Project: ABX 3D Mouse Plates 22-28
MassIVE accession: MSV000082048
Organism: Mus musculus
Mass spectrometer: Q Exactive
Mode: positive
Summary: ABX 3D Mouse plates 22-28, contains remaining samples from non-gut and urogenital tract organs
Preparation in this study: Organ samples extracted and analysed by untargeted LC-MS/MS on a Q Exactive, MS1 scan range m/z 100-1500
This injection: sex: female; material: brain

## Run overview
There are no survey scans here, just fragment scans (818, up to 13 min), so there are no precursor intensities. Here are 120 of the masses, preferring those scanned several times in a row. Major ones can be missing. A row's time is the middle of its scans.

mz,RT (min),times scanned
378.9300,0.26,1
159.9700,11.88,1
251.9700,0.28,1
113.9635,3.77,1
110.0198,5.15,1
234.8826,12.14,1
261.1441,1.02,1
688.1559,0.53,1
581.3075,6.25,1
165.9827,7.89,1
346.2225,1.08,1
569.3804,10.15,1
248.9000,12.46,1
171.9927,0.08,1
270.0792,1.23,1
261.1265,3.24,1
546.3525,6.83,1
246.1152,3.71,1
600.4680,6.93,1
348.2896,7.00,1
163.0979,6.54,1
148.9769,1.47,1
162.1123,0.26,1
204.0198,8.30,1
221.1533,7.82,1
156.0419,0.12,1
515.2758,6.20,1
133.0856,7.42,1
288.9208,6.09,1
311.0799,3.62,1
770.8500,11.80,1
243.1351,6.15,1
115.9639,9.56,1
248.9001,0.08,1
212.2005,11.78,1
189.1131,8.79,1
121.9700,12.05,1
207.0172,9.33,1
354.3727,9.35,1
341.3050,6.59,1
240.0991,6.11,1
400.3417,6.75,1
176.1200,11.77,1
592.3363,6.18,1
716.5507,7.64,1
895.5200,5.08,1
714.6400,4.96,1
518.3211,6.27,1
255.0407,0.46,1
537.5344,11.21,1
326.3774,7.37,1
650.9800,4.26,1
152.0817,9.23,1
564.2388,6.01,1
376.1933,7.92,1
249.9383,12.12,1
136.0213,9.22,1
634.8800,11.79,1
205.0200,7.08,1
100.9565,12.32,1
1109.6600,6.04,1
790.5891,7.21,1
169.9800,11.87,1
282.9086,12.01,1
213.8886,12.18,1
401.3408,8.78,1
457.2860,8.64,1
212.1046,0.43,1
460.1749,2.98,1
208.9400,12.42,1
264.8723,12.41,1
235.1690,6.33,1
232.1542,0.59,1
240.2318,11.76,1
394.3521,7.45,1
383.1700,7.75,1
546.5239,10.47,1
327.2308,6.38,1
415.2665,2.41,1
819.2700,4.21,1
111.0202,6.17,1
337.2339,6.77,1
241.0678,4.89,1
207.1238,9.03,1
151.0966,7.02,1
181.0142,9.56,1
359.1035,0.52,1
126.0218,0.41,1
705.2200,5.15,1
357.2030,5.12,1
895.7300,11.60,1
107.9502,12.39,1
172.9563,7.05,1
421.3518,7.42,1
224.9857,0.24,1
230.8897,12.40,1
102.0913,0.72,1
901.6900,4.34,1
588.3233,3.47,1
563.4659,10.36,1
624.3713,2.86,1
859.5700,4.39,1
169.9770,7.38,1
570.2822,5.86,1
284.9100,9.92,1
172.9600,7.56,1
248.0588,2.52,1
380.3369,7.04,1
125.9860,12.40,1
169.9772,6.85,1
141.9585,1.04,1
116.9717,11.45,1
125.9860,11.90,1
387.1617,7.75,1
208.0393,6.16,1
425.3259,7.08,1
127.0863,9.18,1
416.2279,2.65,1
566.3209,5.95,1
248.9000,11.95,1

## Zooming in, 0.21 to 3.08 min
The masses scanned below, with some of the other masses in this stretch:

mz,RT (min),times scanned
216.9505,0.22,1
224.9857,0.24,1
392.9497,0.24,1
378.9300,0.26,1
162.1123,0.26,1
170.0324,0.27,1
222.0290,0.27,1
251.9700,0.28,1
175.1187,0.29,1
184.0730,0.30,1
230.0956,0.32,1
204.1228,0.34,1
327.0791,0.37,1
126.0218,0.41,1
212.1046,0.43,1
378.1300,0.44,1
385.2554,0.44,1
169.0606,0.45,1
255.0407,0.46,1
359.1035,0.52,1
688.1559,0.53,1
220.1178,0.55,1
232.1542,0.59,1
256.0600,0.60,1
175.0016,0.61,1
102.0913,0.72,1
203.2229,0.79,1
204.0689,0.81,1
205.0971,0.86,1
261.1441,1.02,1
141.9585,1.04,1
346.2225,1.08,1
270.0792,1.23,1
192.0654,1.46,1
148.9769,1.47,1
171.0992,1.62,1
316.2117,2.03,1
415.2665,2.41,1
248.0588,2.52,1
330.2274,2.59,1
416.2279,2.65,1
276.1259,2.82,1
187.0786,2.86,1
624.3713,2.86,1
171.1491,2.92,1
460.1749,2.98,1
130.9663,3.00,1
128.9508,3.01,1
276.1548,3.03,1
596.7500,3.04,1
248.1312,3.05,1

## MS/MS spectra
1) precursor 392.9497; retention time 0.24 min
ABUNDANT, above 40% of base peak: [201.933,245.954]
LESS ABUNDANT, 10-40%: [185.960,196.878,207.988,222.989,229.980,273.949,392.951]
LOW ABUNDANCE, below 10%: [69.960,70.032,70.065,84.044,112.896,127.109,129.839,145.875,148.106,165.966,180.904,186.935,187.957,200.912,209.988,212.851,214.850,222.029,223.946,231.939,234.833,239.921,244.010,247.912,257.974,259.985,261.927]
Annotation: Reads as inorganic or metal-containing ion. (p = 0.65)

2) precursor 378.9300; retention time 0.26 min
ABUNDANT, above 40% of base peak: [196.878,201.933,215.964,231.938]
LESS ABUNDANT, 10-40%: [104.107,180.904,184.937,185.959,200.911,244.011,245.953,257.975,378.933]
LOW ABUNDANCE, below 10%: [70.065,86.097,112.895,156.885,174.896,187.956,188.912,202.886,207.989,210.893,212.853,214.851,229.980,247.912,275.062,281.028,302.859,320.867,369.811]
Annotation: Reads as inorganic or metal-containing ion. (p = 0.65)

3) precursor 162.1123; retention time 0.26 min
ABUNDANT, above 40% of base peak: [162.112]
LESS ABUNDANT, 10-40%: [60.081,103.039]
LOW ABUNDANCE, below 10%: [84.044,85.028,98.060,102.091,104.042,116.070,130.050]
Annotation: The ion is C7H16NO3+. (p = 1.00).
Fragment ions: 60.081 C3H10N+; 84.044 C4H6NO+; 85.028 C4H5O2+; 102.091 C5H12NO+; 103.039 C4H7O3+; 116.070 C5H10NO2+; 162.112 precursor

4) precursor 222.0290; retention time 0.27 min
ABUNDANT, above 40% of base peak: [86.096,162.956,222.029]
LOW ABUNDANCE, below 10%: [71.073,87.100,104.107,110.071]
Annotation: Best structure, with high confidence: Phosphocholine, C[N+](C)(C)CCOP(=O)([O-])O (C5H14NO4P, [M+K]+). (p = 0.92).
Fragment ions: 86.096 C5H12N+; 162.956 C2H5KO4P+; 222.029 precursor
Candidates for C5H14NO4P [M+K]+, with the chance of each: Phosphocholine, C[N+](C)(C)CCOP(=O)([O-])O 0.92; not listed 0.08

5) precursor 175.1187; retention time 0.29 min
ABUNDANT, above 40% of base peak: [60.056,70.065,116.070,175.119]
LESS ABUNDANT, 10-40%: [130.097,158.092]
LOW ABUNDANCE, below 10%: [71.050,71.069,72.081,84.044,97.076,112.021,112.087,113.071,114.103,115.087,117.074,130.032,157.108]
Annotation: C6H14N4O2, seen as [M+H]+. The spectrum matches Arginine, N(CCCC(N)C(=O)O)C(=N)N (MSI level 2).
Fragment ions: 70.065 C4H8N+; 72.081 C4H10N+; 112.087 C5H10N3+; 113.071 C5H9N2O+; 114.103 C5H12N3+; 115.087 C5H11N2O+; 116.070 C5H10NO2+ from *CCCC(N)C(=O)O; 130.097 C5H12N3O+; 157.108 C6H13N4O+; 158.092 C6H12N3O2+; 175.119 precursor

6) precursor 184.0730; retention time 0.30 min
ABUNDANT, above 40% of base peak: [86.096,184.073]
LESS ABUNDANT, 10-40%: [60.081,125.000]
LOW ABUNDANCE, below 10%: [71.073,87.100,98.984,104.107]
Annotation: Appears at about the same time as scan 4, and the two masses fit one molecule, C5H14NO4P, as [M+K]+ there and [M+H]+ here. Without that clue: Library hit: Phosphocholine; C5H15NO4P; [M]+; C[N+](C)(C)CCOP(=O)(O)O.
Fragment ions: 60.081 C3H10N+ protonated trimethylamine; 86.096 C5H12N+; 98.984 H4O4P+; 104.107 C5H14NO+ choline; 125.000 C2H6O4P+; 184.073 precursor

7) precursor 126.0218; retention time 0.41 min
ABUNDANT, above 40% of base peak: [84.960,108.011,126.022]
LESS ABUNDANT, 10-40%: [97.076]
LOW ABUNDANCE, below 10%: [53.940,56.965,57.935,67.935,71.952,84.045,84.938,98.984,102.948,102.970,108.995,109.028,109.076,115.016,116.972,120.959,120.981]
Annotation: Best structure, with high confidence: Taurine, NCCS(=O)(=O)O (C2H7NO3S, [M+H]+).

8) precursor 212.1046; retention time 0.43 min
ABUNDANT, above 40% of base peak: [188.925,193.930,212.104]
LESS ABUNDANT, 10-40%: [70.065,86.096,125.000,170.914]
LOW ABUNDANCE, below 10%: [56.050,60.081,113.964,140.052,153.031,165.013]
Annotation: The ion is C7H19NO4P+. A better scan would help confirm this.

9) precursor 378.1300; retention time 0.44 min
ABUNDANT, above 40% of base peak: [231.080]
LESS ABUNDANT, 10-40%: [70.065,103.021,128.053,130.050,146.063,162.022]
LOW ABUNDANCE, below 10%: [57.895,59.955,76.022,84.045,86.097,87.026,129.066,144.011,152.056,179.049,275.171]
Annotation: Tentative composition C13H26NNaO8P+. This ion alone may not settle the call.

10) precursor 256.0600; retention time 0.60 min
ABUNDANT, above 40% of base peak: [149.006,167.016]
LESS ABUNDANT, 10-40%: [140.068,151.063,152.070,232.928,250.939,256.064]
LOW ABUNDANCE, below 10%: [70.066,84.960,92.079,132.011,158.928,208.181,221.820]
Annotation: Small ions: 70.066 C4H8N+. No confident formula. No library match.

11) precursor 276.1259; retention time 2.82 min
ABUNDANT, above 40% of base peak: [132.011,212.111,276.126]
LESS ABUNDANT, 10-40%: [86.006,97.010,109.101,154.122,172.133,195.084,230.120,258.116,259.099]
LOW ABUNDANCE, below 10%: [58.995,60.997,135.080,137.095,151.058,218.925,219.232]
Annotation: Tentatively 2-(7-carboxyheptyl)-1,3-thiazolidine-4-carboxylic acid, O=C(O)CCCCCCCC1NC(C(=O)O)CS1 (C12H21NO4S, [M+H]+). (p = 0.53). Class: Carboxylic acids and derivatives.
Fragment ions: 58.995 C2H3S+; 86.006 C3H4NS+; 97.010 C5H5S+; 109.101 C8H13+; 132.011 C4H6NO2S+; 135.080 C9H11O+; 137.095 C9H13O+; 151.058 C9H11S+; 154.122 C9H16NO+; 172.133 C9H18NO2+; 195.084 C11H15OS+; 212.111 C11H18NOS+; 230.120 C11H20NO2S+; 258.116 C12H20NO3S+; 259.099 C12H19O4S+; 276.126 precursor
Candidates for C12H21NO4S [M+H]+, with the chance of each: 2-(7-carboxyheptyl)-1,3-thiazolidine-4-carboxylic acid, O=C(O)CCCCCCCC1NC(C(=O)O)CS1 0.53; not listed 0.47

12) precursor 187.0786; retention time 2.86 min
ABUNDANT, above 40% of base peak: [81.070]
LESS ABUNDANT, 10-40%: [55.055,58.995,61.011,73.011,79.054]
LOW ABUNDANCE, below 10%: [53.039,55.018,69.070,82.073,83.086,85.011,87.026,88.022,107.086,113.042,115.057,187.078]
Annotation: Tentative composition C9H15O2S+. (p = 0.69).
Fragment ions: 55.018 C3H3O+; 55.055 C4H7+; 58.995 C2H3S+; 61.011 C2H5S+; 69.070 C5H9+; 73.011 C3H5S+; 79.054 C6H7+; 81.070 C6H9+; 87.026 C4H7S+; 115.057 C6H11S+; 187.078 precursor

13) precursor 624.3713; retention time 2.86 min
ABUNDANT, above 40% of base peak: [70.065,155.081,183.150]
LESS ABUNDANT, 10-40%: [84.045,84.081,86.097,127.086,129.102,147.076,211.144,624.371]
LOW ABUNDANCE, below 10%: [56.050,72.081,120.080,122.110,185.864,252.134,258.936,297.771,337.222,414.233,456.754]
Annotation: C29H50N7O8+; most likely C29H49N7O8 as [M+H]+. No structure assigned. (p = 0.80).
Fragment ions: 70.065 C4H8N+; 72.081 C4H10N+; 84.045 C4H6NO+; 84.081 C5H10N+; 86.097 C5H12N+; 120.080 C8H10N+; 127.086 C6H11N2O+; 129.102 C6H13N2O+; 147.076 C5H11N2O3+; 155.081 C7H11N2O2+; 183.150 C10H19N2O+; 211.144 C11H19N2O2+; 252.134 C12H18N3O3+; 337.222 C16H33O7+; 414.233 C18H32N5O6+; 624.371 precursor

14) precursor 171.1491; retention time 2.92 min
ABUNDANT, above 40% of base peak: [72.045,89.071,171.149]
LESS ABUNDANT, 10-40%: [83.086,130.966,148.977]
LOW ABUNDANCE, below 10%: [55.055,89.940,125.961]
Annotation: C9H19N2O+; most likely C9H18N2O as [M+H]+. No structure assigned. (p = 0.89).
Fragment ions: 72.045 C3H6NO+; 83.086 C6H11+; 89.071 C3H9N2O+; 171.149 precursor
Candidates for C9H18N2O [M+H]+, with the chance of each: 3-Cyclohexyl-1,1-dimethylurea, CN(C)C(=O)NC1CCCCC1 0.14; not listed 0.86

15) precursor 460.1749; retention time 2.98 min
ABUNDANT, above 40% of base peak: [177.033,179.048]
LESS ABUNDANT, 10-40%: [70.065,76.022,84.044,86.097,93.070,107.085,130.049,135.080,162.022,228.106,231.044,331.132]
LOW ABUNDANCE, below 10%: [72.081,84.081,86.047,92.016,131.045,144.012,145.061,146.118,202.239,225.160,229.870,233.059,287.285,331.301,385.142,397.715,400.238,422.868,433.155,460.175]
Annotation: Tentative composition C19H30N3O8S+. (p = 0.59).
Fragment ions: 70.065 C4H8N+; 72.081 C4H10N+; 76.022 C2H6NS+; 84.044 C4H6NO+; 84.081 C5H10N+; 86.097 C5H12N+; 92.016 C2H6NOS+; 93.070 C7H9+; 107.085 C8H11+; 130.049 C5H8NO3+; 131.045 C4H7N2O3+; 135.080 C9H11O+; 144.012 C5H6NO2S+; 145.061 C5H9N2O3+; 146.118 C7H16NO2+; 162.022 C5H8NO3S+; 225.160 C12H21N2O2+; 228.106 C11H18NO2S+; 331.132 C14H23N2O5S+; 385.142 C17H25N2O6S+; 460.175 precursor
Candidates for C19H29N3O8S [M+H]+, with the chance of each: CCC=CC=CC(CC(=O)O)SCC(NC(=O)CCC(N)C(=O)O)C(=O)NCC(=O)O (in silico) 0.18; not listed 0.82

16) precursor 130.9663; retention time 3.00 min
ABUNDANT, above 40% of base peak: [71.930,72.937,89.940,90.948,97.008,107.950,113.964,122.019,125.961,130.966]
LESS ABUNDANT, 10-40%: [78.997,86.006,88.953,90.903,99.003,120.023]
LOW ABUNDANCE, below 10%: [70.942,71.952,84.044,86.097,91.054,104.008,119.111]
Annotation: Probably not a sample metabolite as such: iron adduct ion, FeC2H5NO2+. (p = 0.97)

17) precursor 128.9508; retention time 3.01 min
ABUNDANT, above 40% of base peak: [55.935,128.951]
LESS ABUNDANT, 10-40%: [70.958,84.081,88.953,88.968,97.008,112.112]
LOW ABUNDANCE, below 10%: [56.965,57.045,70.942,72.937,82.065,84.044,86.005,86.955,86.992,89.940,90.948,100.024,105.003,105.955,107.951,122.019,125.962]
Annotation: Reads as inorganic or metal-containing ion. (p = 0.80)

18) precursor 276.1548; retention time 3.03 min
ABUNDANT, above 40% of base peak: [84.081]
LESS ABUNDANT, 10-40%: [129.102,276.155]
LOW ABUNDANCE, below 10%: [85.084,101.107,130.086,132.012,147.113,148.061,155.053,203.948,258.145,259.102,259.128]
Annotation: [M+H]+ of C11H21N3O5; a weak lead is lysylglutamic acid, NCCCCC(N)C(=O)NC(CCC(=O)O)C(=O)O or something close to it. (p = 0.53).
Fragment ions: 84.081 C5H10N+; 101.107 C5H13N2+; 129.102 C6H13N2O+; 259.128 C11H19N2O5+; 276.155 precursor

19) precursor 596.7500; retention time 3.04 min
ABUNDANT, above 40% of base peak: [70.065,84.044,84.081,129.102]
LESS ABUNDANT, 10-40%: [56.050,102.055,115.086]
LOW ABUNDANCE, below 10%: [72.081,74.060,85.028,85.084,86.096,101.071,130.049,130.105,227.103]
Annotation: Small ions: 129.102 C6H13N2O+, 115.086 C5H11N2O+, 102.055 C4H8NO2+, 101.071 C4H9N2O+, 84.081 C5H10N+, 84.044 C4H6NO+, 74.060 C3H8NO+, 70.065 C4H8N+, 56.050 C3H6N+. Possible markers: 84.081 (lysine or pipecolate immonium), 84.044 (glutamate or glutamine fragment), 70.065 (proline immonium). No confident formula. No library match.

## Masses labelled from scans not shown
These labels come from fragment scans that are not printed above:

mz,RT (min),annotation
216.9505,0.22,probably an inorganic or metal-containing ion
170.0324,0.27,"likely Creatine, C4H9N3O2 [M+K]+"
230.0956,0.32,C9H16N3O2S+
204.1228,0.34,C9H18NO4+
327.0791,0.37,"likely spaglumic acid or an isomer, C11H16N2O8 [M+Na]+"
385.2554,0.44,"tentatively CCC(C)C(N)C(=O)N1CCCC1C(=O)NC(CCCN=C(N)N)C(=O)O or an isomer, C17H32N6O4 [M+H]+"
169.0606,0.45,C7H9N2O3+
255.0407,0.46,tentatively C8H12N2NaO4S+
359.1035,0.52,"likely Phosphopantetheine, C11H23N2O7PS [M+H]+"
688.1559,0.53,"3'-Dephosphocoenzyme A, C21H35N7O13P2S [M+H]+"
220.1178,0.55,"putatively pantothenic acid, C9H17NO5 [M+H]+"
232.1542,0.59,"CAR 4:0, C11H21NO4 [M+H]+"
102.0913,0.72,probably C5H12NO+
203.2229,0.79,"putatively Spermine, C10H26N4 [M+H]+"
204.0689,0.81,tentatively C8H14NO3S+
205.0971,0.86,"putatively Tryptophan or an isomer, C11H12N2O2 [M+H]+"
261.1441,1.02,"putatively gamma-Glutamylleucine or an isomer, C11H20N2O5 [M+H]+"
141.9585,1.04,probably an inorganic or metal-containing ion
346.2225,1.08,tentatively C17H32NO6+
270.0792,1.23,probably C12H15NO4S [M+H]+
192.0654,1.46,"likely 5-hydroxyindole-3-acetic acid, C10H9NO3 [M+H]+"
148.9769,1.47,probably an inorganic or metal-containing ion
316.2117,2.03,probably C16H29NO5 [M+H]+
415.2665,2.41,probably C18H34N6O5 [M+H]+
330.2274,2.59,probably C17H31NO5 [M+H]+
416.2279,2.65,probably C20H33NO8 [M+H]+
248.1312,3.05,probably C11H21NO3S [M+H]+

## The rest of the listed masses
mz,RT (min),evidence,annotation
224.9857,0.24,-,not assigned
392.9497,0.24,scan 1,probably an inorganic or metal-containing ion
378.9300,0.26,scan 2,probably an inorganic or metal-containing ion
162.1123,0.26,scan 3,C7H16NO3+
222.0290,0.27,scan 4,"Phosphocholine, C5H14NO4P [M+K]+"
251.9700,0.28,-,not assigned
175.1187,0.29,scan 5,"putatively Arginine, C6H14N4O2 [M+H]+"
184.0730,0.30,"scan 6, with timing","putatively Phosphocholine, C5H15NO4P [M]+, though it may just be [M+H]+ of the molecule that gives 222.0290 (Phosphocholine)"
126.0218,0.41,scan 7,"likely Taurine, C2H7NO3S [M+H]+"
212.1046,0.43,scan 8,probably C7H19NO4P+
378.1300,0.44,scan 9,tentatively C13H26NNaO8P+
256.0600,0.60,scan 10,not assigned
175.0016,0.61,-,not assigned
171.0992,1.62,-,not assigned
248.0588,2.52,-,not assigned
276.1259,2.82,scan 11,"tentatively 2-(7-carboxyheptyl)-1,3-thiazolidine-4-carboxylic acid, C12H21NO4S [M+H]+"
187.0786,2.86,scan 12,tentatively C9H15O2S+
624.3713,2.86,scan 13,probably C29H49N7O8 [M+H]+
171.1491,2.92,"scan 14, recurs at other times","probably C9H18N2O [M+H]+ (perhaps background, or a peak's tail)"
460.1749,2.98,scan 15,tentatively C19H30N3O8S+
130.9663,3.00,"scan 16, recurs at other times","probably an iron adduct ion (perhaps background, or a peak's tail)"
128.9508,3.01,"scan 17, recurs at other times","probably an inorganic or metal-containing ion (perhaps background, or a peak's tail)"
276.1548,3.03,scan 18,"tentatively lysylglutamic acid or an isomer, C11H21N3O5 [M+H]+"
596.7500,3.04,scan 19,not assigned